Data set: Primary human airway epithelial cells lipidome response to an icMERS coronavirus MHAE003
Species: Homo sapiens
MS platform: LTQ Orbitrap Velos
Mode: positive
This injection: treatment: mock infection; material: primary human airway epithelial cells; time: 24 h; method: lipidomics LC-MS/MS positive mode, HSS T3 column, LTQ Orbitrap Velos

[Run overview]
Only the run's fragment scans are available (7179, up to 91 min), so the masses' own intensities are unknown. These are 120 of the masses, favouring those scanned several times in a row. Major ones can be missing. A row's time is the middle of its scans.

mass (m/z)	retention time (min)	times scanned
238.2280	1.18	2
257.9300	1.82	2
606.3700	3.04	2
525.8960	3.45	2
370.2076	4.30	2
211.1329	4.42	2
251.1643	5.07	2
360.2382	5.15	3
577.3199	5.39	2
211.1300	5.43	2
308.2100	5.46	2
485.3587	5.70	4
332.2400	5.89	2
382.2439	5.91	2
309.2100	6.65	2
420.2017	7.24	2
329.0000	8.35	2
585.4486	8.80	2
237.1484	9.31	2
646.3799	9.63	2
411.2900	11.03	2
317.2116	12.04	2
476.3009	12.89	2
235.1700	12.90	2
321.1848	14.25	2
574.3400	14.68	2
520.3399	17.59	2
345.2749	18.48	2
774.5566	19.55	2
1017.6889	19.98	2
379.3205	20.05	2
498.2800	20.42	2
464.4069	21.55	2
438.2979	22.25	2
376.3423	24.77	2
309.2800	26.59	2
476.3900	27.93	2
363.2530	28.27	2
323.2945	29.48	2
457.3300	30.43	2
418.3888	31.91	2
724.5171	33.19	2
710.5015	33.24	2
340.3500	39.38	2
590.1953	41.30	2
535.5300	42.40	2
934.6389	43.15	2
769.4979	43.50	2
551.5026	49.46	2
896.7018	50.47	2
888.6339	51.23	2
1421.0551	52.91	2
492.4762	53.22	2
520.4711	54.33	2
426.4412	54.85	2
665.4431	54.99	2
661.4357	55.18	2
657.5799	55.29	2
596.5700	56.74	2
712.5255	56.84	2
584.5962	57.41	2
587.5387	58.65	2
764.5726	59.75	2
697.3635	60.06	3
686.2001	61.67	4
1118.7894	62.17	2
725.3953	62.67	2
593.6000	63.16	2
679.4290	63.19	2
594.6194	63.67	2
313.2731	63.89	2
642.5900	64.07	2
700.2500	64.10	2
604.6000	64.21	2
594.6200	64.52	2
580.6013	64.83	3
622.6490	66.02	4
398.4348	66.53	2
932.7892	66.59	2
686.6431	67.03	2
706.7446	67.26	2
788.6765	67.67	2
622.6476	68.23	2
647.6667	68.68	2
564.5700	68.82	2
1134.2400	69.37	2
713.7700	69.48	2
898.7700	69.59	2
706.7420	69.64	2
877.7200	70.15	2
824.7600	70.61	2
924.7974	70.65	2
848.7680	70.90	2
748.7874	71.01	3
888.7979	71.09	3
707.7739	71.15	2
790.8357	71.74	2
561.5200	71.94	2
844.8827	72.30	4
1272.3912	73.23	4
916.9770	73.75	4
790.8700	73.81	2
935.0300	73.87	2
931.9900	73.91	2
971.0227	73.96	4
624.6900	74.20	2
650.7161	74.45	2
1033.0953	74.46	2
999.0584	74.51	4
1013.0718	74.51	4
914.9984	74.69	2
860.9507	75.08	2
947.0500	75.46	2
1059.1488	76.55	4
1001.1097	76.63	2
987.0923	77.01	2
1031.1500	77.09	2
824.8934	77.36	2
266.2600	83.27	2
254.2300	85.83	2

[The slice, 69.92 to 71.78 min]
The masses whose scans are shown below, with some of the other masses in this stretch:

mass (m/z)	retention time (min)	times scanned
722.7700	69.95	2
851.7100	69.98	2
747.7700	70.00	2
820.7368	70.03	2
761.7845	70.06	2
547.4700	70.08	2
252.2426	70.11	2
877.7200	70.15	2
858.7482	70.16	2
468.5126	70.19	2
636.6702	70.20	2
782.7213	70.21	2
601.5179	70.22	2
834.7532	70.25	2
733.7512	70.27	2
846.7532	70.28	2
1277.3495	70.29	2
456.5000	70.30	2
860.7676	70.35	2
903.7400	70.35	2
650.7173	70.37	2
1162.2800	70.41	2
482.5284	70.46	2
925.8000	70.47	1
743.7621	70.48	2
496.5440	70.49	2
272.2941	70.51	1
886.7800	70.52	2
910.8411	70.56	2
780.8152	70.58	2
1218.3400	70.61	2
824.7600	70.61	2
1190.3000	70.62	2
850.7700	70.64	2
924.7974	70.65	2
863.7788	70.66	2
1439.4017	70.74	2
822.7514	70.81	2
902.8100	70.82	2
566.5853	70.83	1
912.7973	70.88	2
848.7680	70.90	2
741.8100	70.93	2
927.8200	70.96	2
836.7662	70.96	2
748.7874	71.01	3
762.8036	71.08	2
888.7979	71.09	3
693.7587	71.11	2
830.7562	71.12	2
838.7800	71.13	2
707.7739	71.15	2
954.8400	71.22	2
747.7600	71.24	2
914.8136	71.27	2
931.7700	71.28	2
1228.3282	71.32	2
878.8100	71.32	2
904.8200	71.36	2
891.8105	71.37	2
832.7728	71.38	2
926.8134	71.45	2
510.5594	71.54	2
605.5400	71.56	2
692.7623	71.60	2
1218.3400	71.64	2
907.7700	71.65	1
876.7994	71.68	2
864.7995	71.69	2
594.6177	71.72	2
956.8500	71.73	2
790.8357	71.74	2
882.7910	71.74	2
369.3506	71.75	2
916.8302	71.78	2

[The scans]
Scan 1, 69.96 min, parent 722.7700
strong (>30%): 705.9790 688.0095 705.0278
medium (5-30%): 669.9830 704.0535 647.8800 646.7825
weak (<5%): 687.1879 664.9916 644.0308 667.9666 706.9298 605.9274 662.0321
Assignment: Best ion formula, uncertain: C48H100NO2+. A better scan would help confirm this. Much of the strong signal is not assigned to this ion.

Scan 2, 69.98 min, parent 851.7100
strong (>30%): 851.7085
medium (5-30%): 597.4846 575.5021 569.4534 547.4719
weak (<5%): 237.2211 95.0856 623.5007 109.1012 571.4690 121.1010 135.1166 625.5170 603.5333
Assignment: Ion C53H96NaO6+, likely [M+Na]+ of C53H96O6; structure open. Estimated probability 0.97. Class: Glycerolipids.
Annotated peaks:
851.7085 precursor
623.5007 C39H68NaO4+
237.2211 C16H29O+
135.1166 C10H15+
121.1010 C9H13+
109.1012 C8H13+
95.0856 C7H11+

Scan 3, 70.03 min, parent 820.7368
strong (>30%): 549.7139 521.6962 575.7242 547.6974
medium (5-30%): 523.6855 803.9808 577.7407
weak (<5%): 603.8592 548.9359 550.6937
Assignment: Ion formula C51H98NO6+; adduct and structure open. A better scan would help confirm this.

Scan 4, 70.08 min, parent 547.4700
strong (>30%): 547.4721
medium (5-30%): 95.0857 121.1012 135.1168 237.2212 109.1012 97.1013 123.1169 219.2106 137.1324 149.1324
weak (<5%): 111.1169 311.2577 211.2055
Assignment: Ion formula C35H63O4+; adduct and structure open. Estimated probability 0.97. Class: Glycerolipids.
Annotated peaks:
547.4721 precursor
311.2577 C19H35O3+
237.2212 C16H29O+
219.2106 C16H27+
211.2055 C14H27O+
149.1324 C11H17+
137.1324 C10H17+
135.1168 C10H15+
123.1169 C9H15+
121.1012 C9H13+
111.1169 C8H15+
109.1012 C8H13+
97.1013 C7H13+
95.0857 C7H11+

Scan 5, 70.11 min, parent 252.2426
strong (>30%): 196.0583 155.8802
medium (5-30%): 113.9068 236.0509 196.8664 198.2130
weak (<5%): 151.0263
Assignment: Ion formula C15H30N3+; adduct and structure open. A better scan would help confirm this. Much of the strong signal is not assigned to this ion.

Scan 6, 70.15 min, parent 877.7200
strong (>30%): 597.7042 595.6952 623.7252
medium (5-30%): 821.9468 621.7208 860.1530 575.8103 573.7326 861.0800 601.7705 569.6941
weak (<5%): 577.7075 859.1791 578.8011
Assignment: Ion formula C55H98NaO6+; adduct and structure open. A better scan would help confirm this.

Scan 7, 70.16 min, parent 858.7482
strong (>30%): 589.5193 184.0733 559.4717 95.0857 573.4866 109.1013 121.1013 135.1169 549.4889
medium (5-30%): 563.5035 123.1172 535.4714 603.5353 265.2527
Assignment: Level 3: TG 51:4 | C54H96O6 | [M+NH4]+.
Annotated peaks:
603.5353 C39H71O4+
589.5193 C38H69O4+
573.4866 C37H65O4+
563.5035 C36H67O4+
559.4717 C36H63O4+
549.4889 C35H65O4+
535.4714 C34H63O4+
265.2527 C18H33O+
135.1169 C10H15+
123.1172 C9H15+
121.1013 C9H13+
109.1013 C8H13+
95.0857 C7H11+

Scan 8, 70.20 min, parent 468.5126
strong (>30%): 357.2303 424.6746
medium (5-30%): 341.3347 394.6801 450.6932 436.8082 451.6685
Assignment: Ion formula C31H66NO+; adduct and structure open. A better scan would help confirm this.

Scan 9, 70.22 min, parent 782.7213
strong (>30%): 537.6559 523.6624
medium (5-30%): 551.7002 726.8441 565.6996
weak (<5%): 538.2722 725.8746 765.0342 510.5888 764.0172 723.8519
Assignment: Ion formula C48H96NO6+; adduct and structure open. A better scan would help confirm this.

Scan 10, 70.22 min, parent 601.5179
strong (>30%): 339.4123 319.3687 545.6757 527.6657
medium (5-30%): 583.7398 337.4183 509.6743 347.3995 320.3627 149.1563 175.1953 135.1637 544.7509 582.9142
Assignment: Best ion formula, uncertain: C39H69O4+. A better scan would help confirm this.

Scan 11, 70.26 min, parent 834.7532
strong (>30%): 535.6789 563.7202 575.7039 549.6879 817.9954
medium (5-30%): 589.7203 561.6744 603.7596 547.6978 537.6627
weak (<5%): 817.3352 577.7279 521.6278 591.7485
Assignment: Ion formula C52H100NO6+; adduct and structure open. A better scan would help confirm this.

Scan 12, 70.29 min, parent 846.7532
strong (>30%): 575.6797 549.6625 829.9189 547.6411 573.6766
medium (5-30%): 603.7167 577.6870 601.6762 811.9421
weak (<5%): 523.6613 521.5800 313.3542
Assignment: Best ion formula, uncertain: C53H100NO6+.

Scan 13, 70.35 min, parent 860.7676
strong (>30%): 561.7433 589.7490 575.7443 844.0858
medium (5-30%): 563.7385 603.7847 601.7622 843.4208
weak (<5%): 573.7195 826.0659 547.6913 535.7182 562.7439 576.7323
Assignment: Ion formula C54H102NO6+; adduct and structure open. A better scan would help confirm this.

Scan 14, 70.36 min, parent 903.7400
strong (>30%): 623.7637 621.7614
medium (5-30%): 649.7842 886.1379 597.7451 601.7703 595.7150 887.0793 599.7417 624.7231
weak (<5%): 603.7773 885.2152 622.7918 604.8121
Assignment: Ion formula C57H100NaO6+; adduct and structure open. A better scan would help confirm this.

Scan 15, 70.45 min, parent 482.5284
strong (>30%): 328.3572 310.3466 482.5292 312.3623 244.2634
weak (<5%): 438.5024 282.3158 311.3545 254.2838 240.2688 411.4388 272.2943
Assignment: Ion formula C32H68NO+; adduct and structure open. Estimated probability 0.98. Class: Organonitrogen compounds.
Annotated peaks:
482.5292 precursor
438.5024 C30H64N+ loss of C2H4O
328.3572 C21H46NO+
312.3623 C21H46N+
310.3466 C21H44N+
244.2634 C15H34NO+

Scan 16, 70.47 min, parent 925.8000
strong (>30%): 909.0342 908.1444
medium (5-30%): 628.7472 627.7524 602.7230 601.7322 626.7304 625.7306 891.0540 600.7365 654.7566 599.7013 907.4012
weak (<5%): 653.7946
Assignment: Best ion formula, uncertain: C59H106NO6+. The selected precursor is its M+1 isotope peak.

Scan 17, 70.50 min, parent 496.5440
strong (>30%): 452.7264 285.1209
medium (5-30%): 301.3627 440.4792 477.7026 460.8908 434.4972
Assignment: Ion formula C33H70NO+; adduct and structure open. A better scan would help confirm this.

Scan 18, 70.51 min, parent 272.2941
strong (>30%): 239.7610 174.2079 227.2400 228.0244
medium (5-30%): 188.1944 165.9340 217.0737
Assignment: Best ion formula, uncertain: C17H38NO+. A better scan would help confirm this. Much of the strong signal is not assigned to this ion.

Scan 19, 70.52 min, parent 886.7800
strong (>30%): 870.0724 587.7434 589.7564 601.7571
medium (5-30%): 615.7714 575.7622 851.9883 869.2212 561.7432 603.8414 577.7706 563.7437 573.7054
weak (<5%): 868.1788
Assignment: Best ion formula, uncertain: C56H104NO6+. A better scan would help confirm this.

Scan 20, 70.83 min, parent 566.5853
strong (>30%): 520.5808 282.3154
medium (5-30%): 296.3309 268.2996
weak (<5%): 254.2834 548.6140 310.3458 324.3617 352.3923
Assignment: Ion C37H76NO2+, likely [M+H]+ of C37H75NO2; structure open. Estimated probability 0.96. Class: Carboxylic acids and derivatives.
Chance of each structure for C37H75NO2 [M+H]+:
CCCCCCCCCCCCCCCCCCNC(CCCCCCCCCCCCCCCCC)C(=O)O (in silico) (0.09)
CCCCCCCCCCCCCCCCCCC(NCCCCCCCCCCCCCCCCC)C(=O)O (in silico) (0.06)
CCCCCCCCCCCCCCCCCCCC(NCCCCCCCCCCCCCCCC)C(=O)O (in silico) (0.03)
not listed (0.82)
Annotated peaks:
520.5808 C36H74N+ loss of CH2O2
296.3309 C20H42N+
282.3154 C19H40N+
268.2996 C18H38N+
254.2834 C17H36N+

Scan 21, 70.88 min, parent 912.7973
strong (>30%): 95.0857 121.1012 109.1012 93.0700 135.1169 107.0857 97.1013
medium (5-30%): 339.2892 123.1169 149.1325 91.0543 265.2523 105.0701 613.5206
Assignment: Ion C58H106NO6+, likely [M+NH4]+ of C58H102O6; structure open. Estimated probability 0.92. Class: Glycerolipids.
Annotated peaks:
613.5206 C40H69O4+
339.2892 C21H39O3+
265.2523 C18H33O+
149.1325 C11H17+
135.1169 C10H15+
123.1169 C9H15+
121.1012 C9H13+
109.1012 C8H13+
107.0857 C8H11+
105.0701 C8H9+
97.1013 C7H13+
95.0857 C7H11+
93.0700 C7H9+
91.0543 C7H7+

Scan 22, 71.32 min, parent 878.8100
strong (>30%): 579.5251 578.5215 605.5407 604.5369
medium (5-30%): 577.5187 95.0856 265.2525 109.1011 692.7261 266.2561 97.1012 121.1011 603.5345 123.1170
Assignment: Low-mass fragments fit 123.1170 C9H15+, 121.1011 C9H13+, 109.1011 C8H13+, 97.1012 C7H13+, 95.0856 C7H11+.

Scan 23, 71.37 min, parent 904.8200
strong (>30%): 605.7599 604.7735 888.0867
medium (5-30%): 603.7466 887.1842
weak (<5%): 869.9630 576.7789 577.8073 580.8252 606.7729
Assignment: Best ion formula, uncertain: C57H108NO6+. The selected precursor is its M+2 isotope peak.

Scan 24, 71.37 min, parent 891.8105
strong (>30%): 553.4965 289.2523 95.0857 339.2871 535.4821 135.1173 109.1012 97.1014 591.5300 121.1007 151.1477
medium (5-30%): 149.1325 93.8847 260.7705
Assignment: Low-mass fragments fit 151.1477 C11H19+, 149.1325 C11H17+, 135.1173 C10H15+, 121.1007 C9H13+, 109.1012 C8H13+, 97.1014 C7H13+, 95.0857 C7H11+.

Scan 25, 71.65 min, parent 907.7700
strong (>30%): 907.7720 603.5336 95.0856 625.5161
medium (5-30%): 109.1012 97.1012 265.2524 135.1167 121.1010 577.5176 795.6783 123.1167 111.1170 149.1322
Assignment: Best ion formula, uncertain: C57H104NaO6+.
Annotated peaks:
907.7720 precursor
795.6783 C50H92NaO5+
265.2524 C18H33O+
149.1322 C11H17+
135.1167 C10H15+
123.1167 C9H15+
121.1010 C9H13+
111.1170 C8H15+
109.1012 C8H13+
97.1012 C7H13+
95.0856 C7H11+

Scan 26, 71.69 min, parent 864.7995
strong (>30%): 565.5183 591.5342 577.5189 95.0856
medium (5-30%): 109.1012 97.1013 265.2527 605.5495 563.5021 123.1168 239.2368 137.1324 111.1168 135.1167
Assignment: Lipid: TG 51:1 (C54H102O6, [M+NH4]+).
Annotated peaks:
605.5495 C39H73O4+
591.5342 C38H71O4+
577.5189 C37H69O4+
565.5183 C36H69O4+
563.5021 C36H67O4+
265.2527 C18H33O+
239.2368 C16H31O+
137.1324 C10H17+
135.1167 C10H15+
123.1168 C9H15+
111.1168 C8H15+
109.1012 C8H13+
97.1013 C7H13+
95.0856 C7H11+

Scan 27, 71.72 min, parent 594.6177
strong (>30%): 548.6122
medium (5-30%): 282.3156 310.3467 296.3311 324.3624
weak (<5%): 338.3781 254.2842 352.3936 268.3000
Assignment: Best ion formula, uncertain: C39H80NO2+. Estimated probability 0.57. Class: Carboxylic acids and derivatives.
Annotated peaks:
548.6122 C38H78N+ loss of CH2O2
324.3624 C22H46N+
310.3467 C21H44N+
296.3311 C20H42N+
282.3156 C19H40N+

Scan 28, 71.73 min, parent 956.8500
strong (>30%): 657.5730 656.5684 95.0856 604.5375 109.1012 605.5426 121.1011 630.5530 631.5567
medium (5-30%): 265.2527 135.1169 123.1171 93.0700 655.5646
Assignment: Best ion formula, uncertain: C61H112NO6+. The selected precursor is its M+2 isotope peak. Estimated probability 0.68.

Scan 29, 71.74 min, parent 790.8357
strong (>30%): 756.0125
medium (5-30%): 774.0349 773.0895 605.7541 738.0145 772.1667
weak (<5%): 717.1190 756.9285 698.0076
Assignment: Best ion formula, uncertain: C53H108NO2+. A better scan would help confirm this. Much of the strong signal is not assigned to this ion.

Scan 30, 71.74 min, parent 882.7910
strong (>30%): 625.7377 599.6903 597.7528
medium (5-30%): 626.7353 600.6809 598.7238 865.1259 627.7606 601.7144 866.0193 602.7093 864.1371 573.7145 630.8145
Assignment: Best ion formula, uncertain: C57H104NO5+. A better scan would help confirm this.

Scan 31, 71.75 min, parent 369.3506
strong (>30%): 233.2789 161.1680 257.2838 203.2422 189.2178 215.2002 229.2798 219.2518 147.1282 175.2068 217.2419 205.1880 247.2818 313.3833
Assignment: Ion formula C27H45+; adduct and structure open. A better scan would help confirm this. Much of the strong signal is not assigned to this ion.

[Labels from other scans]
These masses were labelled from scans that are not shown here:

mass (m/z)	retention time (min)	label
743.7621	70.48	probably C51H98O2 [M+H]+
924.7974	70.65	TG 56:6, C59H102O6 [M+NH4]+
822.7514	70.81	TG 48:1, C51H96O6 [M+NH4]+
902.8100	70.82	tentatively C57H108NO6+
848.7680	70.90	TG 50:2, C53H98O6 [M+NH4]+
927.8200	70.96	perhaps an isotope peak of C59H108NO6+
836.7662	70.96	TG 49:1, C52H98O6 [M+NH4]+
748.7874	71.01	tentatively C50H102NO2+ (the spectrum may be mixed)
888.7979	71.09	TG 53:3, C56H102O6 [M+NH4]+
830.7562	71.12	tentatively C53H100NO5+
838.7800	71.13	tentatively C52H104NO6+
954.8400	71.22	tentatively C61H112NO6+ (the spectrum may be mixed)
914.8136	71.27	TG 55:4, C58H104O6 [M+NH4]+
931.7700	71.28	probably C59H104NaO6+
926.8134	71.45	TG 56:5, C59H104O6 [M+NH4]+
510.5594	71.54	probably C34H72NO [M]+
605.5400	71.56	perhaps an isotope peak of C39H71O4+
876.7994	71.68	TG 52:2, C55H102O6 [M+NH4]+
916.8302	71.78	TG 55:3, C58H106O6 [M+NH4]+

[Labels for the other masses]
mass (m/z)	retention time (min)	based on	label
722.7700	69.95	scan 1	tentatively C48H100NO2+ (the spectrum may be mixed)
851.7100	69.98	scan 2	probably C53H96O6 [M+Na]+
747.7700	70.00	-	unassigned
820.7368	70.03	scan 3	probably C51H98NO6+
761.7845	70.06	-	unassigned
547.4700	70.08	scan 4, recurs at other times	C35H63O4+ (perhaps background, or a peak's tail)
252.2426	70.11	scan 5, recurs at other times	probably C15H30N3+ (the spectrum may be mixed) (perhaps background, or a peak's tail)
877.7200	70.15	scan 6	probably C55H98NaO6+
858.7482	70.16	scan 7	TG 51:4, C54H96O6 [M+NH4]+
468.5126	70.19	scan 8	probably C31H66NO+
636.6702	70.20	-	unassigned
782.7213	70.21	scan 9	probably C48H96NO6+
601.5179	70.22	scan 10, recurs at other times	tentatively C39H69O4+ (perhaps background, or a peak's tail)
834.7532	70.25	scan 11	probably C52H100NO6+
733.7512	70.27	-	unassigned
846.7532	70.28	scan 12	tentatively C53H100NO6+
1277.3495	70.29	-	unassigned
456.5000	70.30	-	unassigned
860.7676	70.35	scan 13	probably C54H102NO6+
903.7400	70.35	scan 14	probably C57H100NaO6+
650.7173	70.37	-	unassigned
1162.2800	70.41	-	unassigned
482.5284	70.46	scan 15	C32H68NO+
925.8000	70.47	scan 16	perhaps an isotope peak of C59H106NO6+
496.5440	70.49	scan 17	probably C33H70NO+
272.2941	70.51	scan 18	tentatively C17H38NO+ (the spectrum may be mixed)
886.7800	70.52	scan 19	tentatively C56H104NO6+
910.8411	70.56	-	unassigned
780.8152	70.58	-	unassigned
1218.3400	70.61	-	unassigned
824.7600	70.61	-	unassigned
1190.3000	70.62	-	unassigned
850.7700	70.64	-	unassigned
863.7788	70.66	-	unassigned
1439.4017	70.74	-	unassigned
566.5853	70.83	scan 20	probably C37H75NO2 [M+H]+
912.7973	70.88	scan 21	probably C58H102O6 [M+NH4]+
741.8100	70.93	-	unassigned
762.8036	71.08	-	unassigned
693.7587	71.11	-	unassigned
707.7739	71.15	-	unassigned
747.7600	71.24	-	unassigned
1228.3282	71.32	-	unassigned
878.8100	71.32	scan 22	unassigned
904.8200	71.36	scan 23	perhaps an isotope peak of C57H108NO6+
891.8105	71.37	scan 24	unassigned
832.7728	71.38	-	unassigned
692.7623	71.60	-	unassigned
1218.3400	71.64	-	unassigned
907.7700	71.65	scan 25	tentatively C57H104NaO6+
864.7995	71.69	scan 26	TG 51:1, C54H102O6 [M+NH4]+
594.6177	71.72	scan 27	tentatively C39H80NO2+
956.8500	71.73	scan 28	perhaps an isotope peak of C61H112NO6+
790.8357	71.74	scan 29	tentatively C53H108NO2+ (the spectrum may be mixed)
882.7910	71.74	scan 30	tentatively C57H104NO5+
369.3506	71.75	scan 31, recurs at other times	probably C27H45+ (the spectrum may be mixed) (perhaps background, or a peak's tail)